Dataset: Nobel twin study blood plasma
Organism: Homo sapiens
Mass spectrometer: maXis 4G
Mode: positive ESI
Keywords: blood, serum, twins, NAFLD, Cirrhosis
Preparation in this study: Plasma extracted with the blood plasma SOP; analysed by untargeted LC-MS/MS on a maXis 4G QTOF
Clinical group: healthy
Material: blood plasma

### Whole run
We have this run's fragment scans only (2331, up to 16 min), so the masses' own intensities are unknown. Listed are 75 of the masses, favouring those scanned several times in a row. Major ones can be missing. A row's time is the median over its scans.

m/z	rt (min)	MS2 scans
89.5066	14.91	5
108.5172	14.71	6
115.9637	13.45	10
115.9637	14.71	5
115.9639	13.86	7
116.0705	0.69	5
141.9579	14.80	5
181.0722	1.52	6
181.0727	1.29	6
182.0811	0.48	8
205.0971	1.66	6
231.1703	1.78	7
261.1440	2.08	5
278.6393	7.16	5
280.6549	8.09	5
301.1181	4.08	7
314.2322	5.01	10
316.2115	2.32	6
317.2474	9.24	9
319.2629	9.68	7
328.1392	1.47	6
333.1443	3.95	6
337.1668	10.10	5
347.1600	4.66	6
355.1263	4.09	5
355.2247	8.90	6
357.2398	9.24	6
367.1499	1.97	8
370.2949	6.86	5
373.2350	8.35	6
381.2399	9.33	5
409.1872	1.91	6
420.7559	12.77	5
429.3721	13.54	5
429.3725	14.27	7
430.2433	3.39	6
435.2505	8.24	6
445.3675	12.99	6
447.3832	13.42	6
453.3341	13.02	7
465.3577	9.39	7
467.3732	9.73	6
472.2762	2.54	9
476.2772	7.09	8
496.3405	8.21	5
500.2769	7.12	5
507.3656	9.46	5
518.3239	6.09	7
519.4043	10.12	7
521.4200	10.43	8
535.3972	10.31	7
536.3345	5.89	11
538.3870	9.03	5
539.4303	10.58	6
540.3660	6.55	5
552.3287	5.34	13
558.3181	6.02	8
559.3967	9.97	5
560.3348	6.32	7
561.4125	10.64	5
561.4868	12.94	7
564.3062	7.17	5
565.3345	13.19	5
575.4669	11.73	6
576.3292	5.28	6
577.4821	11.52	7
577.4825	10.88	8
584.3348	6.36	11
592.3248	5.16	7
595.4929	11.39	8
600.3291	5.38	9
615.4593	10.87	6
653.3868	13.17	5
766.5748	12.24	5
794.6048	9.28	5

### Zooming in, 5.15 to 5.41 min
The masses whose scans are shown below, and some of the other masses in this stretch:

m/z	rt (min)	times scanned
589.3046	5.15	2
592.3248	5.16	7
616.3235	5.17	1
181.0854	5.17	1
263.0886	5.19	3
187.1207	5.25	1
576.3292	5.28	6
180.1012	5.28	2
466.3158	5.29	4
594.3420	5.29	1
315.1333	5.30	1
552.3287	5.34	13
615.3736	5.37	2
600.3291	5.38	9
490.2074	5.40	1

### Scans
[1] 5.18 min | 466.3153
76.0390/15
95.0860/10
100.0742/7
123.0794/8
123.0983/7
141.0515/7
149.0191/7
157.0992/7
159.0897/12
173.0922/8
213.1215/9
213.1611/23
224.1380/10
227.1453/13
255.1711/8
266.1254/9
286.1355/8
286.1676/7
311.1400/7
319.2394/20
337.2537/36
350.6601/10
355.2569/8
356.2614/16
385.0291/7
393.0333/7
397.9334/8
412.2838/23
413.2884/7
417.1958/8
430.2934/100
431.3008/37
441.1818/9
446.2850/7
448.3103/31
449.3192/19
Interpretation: The ion is C26H44NO6+.

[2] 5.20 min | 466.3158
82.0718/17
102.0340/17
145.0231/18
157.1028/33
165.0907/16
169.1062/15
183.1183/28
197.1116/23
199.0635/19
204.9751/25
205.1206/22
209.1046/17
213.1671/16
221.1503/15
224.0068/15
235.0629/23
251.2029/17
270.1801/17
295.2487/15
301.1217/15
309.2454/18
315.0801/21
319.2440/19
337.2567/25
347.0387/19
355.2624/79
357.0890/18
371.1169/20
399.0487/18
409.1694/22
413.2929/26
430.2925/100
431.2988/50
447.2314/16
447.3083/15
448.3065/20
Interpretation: The ion is C26H44NO6+.

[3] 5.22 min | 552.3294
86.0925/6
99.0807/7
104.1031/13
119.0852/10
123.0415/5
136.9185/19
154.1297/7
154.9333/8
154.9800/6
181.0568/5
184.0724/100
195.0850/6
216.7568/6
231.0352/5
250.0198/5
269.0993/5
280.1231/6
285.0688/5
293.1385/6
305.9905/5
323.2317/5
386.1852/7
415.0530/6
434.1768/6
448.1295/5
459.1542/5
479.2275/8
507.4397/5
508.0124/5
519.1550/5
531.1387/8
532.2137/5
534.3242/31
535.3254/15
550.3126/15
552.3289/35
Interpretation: Ion formula probably C26H51NO9P+. Confidence 0.55.
Fragment ions:
99.0807 C6H11O+
119.0852 C9H11+
184.0724 C5H15NO4P+
293.1385 C16H21O5+
552.3289 C26H51NO9P+ precursor

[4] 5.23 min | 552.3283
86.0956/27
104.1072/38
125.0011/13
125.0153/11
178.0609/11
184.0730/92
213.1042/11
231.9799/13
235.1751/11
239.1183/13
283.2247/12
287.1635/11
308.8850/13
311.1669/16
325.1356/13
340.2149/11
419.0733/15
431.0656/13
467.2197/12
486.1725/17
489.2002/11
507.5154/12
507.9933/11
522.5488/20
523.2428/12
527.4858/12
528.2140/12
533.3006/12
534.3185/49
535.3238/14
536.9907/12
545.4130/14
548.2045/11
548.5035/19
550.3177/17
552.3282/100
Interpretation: The ion is C26H51NO9P+. A better scan would help confirm this.

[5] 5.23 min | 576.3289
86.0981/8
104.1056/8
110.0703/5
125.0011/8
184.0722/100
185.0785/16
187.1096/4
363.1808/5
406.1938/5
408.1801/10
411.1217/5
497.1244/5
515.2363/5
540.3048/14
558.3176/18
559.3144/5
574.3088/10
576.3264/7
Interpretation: C28H51NO9P+; most likely C28H50NO9P as [M+H]+. No structure assigned. Confidence 0.80.
Fragment ions:
184.0722 C5H15NO4P+
558.3176 C28H49NO8P+
576.3264 C28H51NO9P+ precursor

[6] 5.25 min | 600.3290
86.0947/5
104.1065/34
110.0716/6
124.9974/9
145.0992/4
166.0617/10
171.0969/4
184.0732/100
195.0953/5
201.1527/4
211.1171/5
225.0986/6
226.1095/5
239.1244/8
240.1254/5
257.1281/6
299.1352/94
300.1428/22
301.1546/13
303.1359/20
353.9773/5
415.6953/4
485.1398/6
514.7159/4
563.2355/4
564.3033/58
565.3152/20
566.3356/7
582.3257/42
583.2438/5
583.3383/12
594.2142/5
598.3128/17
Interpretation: The ion is C30H51NO9P+. Confidence 0.97. Class: Glycerophospholipids. A better scan would help confirm this.
Fragment ions:
104.1065 C5H14NO+
166.0617 C5H13NO3P+
184.0732 C5H15NO4P+
211.1171 C8H19O6+
299.1352 C14H21NO6+•
300.1428 C14H22NO6+
303.1359 C14H24O5P+
565.3152 C30H48NO7P+•

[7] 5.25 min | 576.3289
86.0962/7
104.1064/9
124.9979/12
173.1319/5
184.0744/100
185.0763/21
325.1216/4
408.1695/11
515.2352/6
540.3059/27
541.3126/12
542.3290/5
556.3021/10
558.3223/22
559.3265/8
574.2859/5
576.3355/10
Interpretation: C28H51NO9P+; most likely C28H50NO9P as [M+H]+. No structure assigned. Confidence 0.78.
Fragment ions:
86.0962 C5H12N+
104.1064 C5H14NO+
173.1319 C13H17+
540.3059 C28H47NO7P+
576.3355 C28H51NO9P+ precursor

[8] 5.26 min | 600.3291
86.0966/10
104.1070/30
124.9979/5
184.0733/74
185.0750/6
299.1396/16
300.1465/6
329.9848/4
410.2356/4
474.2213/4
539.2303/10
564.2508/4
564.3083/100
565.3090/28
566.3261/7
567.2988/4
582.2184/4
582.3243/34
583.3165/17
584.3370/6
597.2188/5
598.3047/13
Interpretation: The ion is C30H51NO9P+. Confidence 0.97. Class: Glycerophospholipids. A better scan would help confirm this.
Fragment ions:
86.0966 C5H12N+
104.1070 C5H14NO+
184.0733 C5H15NO4P+
299.1396 C15H24O4P+
564.3083 C30H47NO7P+

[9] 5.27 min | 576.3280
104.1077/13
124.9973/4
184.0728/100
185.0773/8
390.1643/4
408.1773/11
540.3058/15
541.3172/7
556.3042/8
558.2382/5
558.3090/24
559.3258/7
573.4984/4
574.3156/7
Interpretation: A weak lead: LPC 20:4;O2, C28H50NO9P, [M+H]+. A better scan would help confirm this. Confidence 0.67.
Fragment ions:
104.1077 C5H14NO+
184.0728 C5H15NO4P+
408.1773 C17H31NO8P+
540.3058 C28H47NO7P+

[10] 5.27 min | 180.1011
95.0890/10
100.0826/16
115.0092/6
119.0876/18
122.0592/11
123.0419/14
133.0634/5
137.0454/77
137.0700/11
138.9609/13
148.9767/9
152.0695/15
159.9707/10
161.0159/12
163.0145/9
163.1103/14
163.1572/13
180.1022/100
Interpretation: The ion is C10H14NO2+. A better scan would help confirm this. Much of the strong signal is not assigned to this ion.

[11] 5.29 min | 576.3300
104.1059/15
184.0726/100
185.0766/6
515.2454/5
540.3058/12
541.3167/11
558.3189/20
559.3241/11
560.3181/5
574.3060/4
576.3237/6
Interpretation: A weak lead: LPC 20:4;O2, C28H50NO9P, [M+H]+. Confidence 0.68.
Fragment ions:
104.1059 C5H14NO+
184.0726 C5H15NO4P+
540.3058 C28H47NO7P+
541.3167 C28H48NO7P+•
558.3189 C28H49NO8P+
576.3237 C28H51NO9P+ precursor

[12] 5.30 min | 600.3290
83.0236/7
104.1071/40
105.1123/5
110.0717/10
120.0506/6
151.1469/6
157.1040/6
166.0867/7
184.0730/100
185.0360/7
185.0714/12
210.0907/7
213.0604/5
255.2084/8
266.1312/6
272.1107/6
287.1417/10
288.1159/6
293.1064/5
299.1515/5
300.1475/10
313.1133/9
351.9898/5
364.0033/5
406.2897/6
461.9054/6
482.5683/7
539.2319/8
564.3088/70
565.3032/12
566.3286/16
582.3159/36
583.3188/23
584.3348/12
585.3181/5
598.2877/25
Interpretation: Likely the lipid PC 22:5;O (C30H50NO9P, [M+H]+). Confidence 0.73.
Fragment ions:
104.1071 C5H14NO+
151.1469 C11H19+
166.0867 C9H12NO2+
184.0730 C5H15NO4P+
185.0360 C8H10O3P+
210.0907 C14H12NO+
287.1417 C21H19O+
300.1475 C15H25O4P+•
564.3088 C30H47NO7P+

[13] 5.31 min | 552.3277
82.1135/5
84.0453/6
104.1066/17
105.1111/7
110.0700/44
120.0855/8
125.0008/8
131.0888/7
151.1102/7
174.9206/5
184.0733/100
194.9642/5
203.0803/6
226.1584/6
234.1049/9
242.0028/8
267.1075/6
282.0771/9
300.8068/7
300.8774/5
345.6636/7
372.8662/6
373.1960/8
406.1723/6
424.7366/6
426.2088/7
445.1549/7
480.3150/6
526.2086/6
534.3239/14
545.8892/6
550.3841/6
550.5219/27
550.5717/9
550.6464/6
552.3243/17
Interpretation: A weak lead: LPC 18:2;O2, C26H50NO9P, [M+H]+. A better scan would help confirm this. Confidence 0.69.
Fragment ions:
104.1066 C5H14NO+
184.0733 C5H15NO4P+
226.1584 C16H20N+
552.3243 C26H51NO9P+ precursor

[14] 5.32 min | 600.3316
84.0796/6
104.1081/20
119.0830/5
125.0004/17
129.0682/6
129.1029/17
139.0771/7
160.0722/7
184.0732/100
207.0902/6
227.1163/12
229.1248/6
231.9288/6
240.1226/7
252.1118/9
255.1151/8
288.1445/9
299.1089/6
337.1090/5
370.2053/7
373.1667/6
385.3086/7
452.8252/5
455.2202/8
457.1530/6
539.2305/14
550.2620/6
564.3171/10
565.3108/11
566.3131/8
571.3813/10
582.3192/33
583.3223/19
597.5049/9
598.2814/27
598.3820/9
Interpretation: A weak lead: LPC 22:6;O2, C30H50NO9P, [M+H]+. A better scan would help confirm this. Confidence 0.58.
Fragment ions:
125.0004 C2H6O4P+
184.0732 C5H15NO4P+
240.1226 C12H18NO4+
288.1445 C13H22NO6+
385.3086 C26H41O2+
582.3192 C30H49NO8P+

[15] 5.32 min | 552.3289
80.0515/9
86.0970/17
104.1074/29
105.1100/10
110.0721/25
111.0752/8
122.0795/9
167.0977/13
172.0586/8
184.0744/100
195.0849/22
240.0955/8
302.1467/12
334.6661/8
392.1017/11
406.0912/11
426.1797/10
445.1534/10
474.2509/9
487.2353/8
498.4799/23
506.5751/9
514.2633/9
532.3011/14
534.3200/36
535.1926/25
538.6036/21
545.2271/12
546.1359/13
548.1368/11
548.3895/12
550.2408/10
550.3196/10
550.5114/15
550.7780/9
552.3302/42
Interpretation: The ion is C26H51NO9P+.

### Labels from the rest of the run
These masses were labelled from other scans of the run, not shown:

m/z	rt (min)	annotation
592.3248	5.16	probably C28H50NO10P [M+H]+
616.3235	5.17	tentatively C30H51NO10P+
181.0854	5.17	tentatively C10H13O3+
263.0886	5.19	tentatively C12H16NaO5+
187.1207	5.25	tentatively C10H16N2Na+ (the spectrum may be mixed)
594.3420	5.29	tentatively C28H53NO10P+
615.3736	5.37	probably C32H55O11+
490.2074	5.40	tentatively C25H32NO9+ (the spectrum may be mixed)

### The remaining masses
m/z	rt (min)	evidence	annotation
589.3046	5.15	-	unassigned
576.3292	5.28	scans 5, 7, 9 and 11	tentatively LPC 20:4;O2, C28H50NO9P [M+H]+
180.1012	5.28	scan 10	probably C10H14NO2+ (the spectrum may be mixed)
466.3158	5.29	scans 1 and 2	probably C26H44NO6+
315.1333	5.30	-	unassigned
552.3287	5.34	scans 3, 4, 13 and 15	tentatively LPC 18:2;O2, C26H50NO9P [M+H]+
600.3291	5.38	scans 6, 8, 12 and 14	likely PC 22:5;O, C30H50NO9P [M+H]+